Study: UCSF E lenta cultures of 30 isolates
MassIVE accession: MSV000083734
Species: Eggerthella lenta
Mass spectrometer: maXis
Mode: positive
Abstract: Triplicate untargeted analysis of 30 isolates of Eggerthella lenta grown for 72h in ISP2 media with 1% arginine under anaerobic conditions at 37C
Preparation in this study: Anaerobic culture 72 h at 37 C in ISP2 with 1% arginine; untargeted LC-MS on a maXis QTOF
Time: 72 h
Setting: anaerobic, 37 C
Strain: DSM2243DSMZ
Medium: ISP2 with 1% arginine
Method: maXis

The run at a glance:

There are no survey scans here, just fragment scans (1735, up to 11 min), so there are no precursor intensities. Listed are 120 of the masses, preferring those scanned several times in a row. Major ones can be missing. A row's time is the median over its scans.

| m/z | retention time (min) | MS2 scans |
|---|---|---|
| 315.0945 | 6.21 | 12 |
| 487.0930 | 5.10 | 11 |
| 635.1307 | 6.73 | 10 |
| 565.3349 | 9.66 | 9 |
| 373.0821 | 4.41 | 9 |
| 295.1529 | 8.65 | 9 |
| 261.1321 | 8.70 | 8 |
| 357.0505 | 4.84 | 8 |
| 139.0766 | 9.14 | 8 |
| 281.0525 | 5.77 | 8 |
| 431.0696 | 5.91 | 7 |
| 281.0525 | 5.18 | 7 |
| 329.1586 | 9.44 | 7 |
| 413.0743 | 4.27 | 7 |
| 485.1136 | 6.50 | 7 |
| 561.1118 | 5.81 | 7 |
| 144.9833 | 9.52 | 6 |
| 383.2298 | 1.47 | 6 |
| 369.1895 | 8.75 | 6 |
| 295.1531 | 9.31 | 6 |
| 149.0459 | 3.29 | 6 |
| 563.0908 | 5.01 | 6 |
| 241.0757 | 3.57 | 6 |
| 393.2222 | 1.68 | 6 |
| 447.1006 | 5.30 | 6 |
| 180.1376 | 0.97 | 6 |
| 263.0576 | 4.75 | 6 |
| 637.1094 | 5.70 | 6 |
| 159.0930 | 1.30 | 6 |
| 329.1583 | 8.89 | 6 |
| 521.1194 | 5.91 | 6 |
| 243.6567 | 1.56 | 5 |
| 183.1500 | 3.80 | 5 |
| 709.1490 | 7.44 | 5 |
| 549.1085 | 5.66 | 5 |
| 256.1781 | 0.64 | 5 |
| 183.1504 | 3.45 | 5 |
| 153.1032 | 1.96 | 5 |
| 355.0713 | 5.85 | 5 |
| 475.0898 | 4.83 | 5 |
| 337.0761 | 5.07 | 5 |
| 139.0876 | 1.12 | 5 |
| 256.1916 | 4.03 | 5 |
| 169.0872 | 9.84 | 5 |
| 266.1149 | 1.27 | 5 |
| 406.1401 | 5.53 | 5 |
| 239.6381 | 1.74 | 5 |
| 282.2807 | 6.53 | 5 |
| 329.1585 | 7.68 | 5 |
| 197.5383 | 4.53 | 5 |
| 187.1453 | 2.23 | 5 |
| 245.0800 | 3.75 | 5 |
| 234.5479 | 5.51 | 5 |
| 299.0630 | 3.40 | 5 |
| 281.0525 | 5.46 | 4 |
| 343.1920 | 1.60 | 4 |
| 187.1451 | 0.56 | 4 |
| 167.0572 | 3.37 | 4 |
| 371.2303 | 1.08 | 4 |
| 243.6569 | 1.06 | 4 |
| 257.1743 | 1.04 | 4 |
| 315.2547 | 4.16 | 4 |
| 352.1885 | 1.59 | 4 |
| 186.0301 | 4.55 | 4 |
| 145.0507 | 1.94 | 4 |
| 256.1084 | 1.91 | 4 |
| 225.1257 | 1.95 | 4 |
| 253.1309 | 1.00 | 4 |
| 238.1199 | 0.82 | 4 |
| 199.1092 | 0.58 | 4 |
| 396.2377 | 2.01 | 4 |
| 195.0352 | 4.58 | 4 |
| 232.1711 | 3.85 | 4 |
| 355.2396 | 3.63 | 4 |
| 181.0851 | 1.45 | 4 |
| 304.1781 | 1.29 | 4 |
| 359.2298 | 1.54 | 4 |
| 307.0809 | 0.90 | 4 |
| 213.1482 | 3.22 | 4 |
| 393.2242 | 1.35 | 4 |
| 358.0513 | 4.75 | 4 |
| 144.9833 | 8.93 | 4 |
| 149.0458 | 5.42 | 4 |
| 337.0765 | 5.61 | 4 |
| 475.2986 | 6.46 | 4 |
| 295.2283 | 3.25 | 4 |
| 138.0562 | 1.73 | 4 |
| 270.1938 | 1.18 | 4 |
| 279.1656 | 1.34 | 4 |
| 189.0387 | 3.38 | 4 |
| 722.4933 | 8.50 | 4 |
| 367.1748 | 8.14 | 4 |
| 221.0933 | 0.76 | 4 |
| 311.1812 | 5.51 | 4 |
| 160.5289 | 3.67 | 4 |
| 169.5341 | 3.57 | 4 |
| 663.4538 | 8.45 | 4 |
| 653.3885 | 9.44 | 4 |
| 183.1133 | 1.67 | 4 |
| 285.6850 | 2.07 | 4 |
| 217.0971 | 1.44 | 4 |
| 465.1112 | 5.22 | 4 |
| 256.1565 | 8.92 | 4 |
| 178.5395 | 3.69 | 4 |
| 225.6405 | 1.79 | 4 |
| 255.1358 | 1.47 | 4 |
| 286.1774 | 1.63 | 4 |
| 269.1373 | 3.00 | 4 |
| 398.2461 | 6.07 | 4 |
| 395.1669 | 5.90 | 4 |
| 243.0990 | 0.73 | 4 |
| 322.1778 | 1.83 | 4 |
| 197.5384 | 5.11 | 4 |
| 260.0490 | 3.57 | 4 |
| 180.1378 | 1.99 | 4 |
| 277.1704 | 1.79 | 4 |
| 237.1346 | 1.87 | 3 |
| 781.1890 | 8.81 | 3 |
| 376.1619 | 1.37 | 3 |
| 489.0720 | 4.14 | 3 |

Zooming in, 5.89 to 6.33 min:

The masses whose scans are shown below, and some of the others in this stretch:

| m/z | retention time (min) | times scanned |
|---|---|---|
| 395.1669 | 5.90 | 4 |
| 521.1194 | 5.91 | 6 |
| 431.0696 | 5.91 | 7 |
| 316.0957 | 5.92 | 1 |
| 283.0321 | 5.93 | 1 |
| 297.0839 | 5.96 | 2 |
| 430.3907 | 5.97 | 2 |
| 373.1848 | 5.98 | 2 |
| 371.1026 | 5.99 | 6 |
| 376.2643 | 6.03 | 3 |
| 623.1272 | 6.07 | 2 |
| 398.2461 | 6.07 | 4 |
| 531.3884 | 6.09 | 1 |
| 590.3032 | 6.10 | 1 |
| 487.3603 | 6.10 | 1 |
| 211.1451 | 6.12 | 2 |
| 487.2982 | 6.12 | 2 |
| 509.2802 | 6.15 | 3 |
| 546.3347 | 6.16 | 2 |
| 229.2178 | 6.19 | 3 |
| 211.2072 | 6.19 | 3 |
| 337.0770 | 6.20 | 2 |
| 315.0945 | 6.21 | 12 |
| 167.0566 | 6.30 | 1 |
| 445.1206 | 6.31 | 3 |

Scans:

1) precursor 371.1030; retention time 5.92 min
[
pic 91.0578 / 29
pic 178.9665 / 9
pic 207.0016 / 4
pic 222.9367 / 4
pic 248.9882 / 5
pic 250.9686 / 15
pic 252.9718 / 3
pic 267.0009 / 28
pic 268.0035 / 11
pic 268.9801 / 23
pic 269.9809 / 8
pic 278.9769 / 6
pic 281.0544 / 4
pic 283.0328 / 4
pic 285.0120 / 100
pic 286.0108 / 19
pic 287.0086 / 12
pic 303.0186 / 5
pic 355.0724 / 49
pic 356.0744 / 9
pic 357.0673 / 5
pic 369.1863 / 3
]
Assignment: Reads as siloxane background ion. Estimated probability 0.95.

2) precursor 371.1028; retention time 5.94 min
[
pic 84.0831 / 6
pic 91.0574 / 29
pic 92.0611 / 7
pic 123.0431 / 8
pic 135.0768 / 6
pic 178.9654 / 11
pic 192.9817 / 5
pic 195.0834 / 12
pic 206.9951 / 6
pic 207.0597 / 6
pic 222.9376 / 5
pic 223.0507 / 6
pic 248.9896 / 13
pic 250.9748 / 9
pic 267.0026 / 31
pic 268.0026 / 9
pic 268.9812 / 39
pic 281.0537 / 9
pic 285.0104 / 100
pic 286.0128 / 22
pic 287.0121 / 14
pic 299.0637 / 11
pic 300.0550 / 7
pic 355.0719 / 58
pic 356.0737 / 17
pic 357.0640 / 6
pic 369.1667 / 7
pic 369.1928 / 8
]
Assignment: Reads as siloxane background ion. Estimated probability 0.95.

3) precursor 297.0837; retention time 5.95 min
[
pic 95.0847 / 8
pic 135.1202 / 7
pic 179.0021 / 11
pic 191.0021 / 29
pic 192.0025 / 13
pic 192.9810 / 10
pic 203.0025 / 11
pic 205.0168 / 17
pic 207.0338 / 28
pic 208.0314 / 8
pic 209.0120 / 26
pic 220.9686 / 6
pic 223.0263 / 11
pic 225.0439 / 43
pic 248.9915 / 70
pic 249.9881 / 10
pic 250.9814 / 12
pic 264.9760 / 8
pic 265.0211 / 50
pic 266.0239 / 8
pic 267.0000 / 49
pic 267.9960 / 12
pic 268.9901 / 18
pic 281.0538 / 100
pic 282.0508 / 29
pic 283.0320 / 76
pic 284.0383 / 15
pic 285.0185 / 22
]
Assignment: Reads as siloxane background ion. A better scan would help confirm this. Estimated probability 0.93.

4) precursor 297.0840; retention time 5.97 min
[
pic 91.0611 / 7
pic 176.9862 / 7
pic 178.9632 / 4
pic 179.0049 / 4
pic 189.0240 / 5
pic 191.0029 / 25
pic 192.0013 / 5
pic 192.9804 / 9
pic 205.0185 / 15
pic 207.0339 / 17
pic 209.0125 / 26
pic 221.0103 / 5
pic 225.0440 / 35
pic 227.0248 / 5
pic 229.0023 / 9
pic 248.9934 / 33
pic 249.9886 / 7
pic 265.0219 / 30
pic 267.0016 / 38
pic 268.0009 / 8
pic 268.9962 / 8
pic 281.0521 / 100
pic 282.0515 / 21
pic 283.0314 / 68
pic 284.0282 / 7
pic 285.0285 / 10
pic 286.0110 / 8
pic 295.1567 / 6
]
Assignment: Reads as siloxane background ion. A better scan would help confirm this. Estimated probability 0.93.

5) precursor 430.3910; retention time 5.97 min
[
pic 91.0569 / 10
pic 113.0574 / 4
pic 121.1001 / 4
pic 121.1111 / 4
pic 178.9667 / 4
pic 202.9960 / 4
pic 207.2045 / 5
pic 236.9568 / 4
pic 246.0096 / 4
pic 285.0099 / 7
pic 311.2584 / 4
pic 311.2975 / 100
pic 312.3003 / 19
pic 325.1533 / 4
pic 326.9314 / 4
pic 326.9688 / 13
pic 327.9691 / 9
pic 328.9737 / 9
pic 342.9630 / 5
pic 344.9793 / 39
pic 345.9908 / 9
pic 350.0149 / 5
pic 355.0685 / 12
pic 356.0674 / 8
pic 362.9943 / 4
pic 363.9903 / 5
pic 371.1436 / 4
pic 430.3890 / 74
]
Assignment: Tentative composition C25H52NO4+. A better scan would help confirm this.

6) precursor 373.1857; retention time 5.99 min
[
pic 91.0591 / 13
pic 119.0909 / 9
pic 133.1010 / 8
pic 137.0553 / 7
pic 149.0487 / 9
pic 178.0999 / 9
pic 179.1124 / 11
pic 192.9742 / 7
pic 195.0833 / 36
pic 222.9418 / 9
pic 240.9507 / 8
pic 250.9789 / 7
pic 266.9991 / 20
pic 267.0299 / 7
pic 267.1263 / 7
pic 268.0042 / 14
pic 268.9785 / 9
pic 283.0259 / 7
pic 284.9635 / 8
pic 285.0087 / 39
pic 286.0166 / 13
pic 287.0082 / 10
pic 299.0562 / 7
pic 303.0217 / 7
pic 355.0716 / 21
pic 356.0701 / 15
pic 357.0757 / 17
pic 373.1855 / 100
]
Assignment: Low-mass fragments fit 133.1010 C10H13+. No formula scored well. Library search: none.

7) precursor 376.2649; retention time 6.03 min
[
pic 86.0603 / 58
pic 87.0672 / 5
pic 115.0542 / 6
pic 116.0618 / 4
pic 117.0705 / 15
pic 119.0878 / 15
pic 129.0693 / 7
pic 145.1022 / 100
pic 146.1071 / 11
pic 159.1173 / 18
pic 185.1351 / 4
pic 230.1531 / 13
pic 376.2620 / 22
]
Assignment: Tentative composition C26H34NO+. Estimated probability 0.58.
Annotated peaks:
  m/z 86.0603 C4H8NO+
  m/z 115.0542 C9H7+
  m/z 117.0705 C9H9+
  m/z 129.0693 C10H9+
  m/z 145.1022 C11H13+
  m/z 159.1173 C12H15+
  m/z 230.1531 C15H20NO+
  m/z 376.2620 precursor

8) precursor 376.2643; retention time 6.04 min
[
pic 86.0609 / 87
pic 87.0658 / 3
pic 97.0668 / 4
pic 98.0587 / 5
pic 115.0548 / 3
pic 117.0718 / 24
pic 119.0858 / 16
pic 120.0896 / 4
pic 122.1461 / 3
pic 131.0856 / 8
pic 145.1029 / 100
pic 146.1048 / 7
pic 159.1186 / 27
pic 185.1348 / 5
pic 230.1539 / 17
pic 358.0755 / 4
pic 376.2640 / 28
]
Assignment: Ion formula C26H34NO+; adduct and structure open. A better scan would help confirm this. Some main peaks are unassigned, so the spectrum may be mixed.

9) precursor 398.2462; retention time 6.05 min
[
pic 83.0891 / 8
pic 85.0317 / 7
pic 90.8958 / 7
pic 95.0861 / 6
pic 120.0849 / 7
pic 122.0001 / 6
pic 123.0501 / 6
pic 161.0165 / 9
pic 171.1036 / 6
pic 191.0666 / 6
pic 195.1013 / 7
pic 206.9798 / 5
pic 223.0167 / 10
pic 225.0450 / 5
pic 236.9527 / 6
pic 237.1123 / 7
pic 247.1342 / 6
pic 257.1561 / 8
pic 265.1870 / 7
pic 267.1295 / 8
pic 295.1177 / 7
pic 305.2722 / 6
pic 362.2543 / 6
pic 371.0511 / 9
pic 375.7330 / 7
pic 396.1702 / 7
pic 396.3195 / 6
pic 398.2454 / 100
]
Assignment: Ion formula C26H33NNaO+; adduct and structure open. Another ion of the same compound would help confirm this.

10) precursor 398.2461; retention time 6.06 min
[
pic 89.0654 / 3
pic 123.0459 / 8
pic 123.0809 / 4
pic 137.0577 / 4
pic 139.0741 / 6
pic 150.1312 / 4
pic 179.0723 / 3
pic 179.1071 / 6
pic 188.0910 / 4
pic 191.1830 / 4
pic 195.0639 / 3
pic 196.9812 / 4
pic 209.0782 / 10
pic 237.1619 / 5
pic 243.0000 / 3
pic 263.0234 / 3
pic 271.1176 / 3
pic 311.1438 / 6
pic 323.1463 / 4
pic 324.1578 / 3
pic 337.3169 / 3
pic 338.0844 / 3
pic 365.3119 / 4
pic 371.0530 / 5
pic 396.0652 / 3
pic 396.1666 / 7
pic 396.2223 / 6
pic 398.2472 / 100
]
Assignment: Ion formula C26H33NNaO+; adduct and structure open. Another ion of the same compound would help confirm this.

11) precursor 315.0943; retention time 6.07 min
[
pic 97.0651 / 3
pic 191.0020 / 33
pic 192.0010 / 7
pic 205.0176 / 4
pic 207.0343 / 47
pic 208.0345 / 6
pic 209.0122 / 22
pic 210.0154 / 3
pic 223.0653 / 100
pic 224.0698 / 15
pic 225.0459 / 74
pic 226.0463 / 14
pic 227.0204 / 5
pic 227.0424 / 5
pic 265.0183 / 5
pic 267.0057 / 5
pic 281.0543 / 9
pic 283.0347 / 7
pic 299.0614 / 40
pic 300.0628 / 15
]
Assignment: Reads as siloxane background ion. Estimated probability 0.95.

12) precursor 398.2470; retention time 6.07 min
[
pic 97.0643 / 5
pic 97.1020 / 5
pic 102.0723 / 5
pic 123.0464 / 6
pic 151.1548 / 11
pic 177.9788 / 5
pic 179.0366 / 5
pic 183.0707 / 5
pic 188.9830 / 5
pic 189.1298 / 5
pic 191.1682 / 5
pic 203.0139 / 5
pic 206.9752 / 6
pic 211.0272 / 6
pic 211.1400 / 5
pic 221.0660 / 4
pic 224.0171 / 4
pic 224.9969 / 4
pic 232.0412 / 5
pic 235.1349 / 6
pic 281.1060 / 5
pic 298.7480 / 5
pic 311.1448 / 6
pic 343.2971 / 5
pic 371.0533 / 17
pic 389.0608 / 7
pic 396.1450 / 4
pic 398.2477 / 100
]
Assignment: Ion formula C26H33NNaO+; adduct and structure open. Another ion of the same compound would help confirm this.

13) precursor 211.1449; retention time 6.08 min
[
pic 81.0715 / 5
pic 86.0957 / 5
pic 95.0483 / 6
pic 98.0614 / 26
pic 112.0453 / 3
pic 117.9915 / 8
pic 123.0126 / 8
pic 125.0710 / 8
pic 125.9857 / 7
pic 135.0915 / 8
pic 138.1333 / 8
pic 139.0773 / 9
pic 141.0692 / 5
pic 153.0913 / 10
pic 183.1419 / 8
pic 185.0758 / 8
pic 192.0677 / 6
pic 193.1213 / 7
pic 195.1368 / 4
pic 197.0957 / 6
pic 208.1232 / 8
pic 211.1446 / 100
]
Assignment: Tentative composition C11H19N2O2+.

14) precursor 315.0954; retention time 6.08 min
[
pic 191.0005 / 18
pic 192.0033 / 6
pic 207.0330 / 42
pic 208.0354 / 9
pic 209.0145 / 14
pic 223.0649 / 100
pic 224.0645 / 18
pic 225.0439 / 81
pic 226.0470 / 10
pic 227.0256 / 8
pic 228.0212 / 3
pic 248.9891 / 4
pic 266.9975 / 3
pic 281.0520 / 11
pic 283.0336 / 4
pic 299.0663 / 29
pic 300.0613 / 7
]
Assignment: Reads as siloxane background ion. Estimated probability 0.95.

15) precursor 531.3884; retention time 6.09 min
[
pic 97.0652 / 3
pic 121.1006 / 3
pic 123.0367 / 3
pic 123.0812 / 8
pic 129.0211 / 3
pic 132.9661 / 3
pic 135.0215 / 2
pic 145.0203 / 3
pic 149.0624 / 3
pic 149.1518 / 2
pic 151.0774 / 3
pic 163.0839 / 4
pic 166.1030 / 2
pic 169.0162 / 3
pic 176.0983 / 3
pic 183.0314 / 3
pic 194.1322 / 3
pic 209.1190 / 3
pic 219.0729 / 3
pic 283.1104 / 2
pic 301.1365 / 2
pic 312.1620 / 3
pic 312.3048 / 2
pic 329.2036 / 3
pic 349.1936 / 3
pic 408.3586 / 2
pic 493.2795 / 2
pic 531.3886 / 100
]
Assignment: Low-mass fragments fit 123.0812 C8H11O+, 121.1006 C9H13+. No formula scored well. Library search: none.

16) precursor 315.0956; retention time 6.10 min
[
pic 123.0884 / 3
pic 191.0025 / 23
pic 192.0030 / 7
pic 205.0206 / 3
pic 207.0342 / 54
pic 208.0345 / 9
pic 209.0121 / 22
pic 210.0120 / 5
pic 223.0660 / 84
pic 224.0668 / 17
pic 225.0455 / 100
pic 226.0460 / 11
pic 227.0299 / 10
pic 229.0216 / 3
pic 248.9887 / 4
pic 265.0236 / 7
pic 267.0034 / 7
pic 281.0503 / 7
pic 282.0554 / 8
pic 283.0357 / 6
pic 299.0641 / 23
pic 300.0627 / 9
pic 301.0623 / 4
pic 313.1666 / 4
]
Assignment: Reads as siloxane background ion. Estimated probability 0.95.

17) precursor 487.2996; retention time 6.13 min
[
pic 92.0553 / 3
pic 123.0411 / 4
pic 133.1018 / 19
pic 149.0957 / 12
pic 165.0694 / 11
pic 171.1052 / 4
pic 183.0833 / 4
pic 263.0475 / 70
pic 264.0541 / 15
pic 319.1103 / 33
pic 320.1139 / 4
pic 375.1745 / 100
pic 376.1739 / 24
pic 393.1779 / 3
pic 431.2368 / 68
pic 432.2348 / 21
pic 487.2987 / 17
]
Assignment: Tentatively CC(C)(C)c1cc2c(c(C(C)(C)C)c1)OP(=O)(O)Oc1c(cc(C(C)(C)C)cc1C(C)(C)C)C2 (C29H43O4P, [M+H]+). Estimated probability 0.54.
Annotated peaks:
  m/z 133.1018 C10H13+
  m/z 149.0957 C10H13O+
  m/z 165.0694 C13H9+
  m/z 263.0475 C13H12O4P+
  m/z 264.0541 C13H13O4P+•
  m/z 319.1103 C17H20O4P+
  m/z 375.1745 C21H28O4P+
  m/z 431.2368 C25H36O4P+ (C4H8 lost)
  m/z 487.2987 precursor
Possible structures for C29H43O4P [M+H]+ (probability):
  0.54 CC(C)(C)c1cc2c(c(C(C)(C)C)c1)OP(=O)(O)Oc1c(cc(C(C)(C)C)cc1C(C)(C)C)C2
  0.03 COP1(=O)Oc2c(cc(C(C)(C)C)cc2C(C)(C)C)-c2cc(C(C)(C)C)cc(C(C)(C)C)c2O1
  0.03 CC(C)(C)c1cc(C(C)(C)C)c2cc1Cc1cc(c(C(C)(C)C)cc1C(C)(C)C)OP(=O)(O)O2
  0.40 not listed

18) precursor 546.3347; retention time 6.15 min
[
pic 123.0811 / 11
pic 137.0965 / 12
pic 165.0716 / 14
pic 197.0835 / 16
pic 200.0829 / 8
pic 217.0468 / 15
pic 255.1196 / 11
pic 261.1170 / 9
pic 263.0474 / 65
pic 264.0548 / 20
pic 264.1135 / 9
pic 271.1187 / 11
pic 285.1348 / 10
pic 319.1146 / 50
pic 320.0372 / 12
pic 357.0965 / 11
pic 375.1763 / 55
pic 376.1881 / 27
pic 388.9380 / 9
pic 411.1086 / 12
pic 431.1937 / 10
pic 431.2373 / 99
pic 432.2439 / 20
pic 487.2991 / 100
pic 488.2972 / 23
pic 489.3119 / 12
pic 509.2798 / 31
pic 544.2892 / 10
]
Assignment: Low-mass fragments fit 123.0811 C8H11O+. No formula scored well. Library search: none.

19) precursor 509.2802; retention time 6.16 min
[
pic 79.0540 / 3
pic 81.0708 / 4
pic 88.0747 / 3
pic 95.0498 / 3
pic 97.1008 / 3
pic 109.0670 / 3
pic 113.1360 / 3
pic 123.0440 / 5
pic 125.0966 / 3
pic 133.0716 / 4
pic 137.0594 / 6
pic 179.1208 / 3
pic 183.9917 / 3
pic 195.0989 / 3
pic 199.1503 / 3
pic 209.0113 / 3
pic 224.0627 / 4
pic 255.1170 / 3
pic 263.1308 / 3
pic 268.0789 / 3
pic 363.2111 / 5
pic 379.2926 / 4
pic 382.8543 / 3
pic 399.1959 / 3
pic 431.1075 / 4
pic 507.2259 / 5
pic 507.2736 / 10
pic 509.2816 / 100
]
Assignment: Comes out with scan 17, and the two masses fit one molecule, C29H43O4P, as [M+H]+ there and [M+Na]+ here. So this ion is probably C29H43NaO4P+.

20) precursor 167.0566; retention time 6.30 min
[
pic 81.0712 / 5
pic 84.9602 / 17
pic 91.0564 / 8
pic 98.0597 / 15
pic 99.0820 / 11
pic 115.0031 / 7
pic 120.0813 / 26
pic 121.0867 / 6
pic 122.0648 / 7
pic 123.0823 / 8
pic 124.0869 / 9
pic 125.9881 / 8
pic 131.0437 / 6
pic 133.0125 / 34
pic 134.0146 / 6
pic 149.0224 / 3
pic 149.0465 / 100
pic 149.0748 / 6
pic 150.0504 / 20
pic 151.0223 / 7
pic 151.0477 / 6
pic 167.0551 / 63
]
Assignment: Losses from the precursor: H2O to 149.0465. No formula scored well. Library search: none.

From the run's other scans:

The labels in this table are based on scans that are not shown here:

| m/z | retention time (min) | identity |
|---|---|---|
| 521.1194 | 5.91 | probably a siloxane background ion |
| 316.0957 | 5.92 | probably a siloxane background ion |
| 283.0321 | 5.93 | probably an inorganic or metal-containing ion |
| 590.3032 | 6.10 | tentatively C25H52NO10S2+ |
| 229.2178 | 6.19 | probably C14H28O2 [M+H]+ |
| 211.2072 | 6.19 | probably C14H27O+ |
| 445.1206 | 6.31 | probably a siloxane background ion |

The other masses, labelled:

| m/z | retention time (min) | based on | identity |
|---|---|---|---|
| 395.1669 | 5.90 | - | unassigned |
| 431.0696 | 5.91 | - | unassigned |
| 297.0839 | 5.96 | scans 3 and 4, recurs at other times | probably a siloxane background ion (perhaps background, or a peak's tail) |
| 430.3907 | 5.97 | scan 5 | tentatively C25H52NO4+ |
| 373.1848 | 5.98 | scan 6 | unassigned |
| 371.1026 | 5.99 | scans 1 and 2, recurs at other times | probably a siloxane background ion (perhaps background, or a peak's tail) |
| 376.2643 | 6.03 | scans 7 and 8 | tentatively C26H34NO+ |
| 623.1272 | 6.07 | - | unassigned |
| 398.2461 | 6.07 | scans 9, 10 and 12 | probably C26H33NNaO+ |
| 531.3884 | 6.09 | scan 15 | unassigned |
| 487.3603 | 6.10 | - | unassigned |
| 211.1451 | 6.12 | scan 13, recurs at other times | tentatively C11H19N2O2+ (perhaps background, or a peak's tail) |
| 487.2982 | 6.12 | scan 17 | tentatively CC(C)(C)c1cc2c(c(C(C)(C)C)c1)OP(=O)(O)Oc1c(cc(C(C)(C)C)cc1C(C)(C)C)C2, C29H43O4P [M+H]+, usually a lab contaminant |
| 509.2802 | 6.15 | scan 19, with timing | probably [M+Na]+ of the molecule that gives 487.2982 (C29H43O4P), usually a lab contaminant |
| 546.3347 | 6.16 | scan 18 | unassigned |
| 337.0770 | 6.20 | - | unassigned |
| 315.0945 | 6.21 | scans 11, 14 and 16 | probably a siloxane background ion |
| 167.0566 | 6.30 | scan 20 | unassigned |

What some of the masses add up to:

- At 6.12 min, 2 masses probably come from one molecule, tentatively CC(C)(C)c1cc2c(c(C(C)(C)C)c1)OP(=O)(O)Oc1c(cc(C(C)(C)C)cc1C(C)(C)C)C2 (C29H43O4P), usually a lab contaminant: 487.2982 [M+H]+ and 509.2802 [M+Na]+.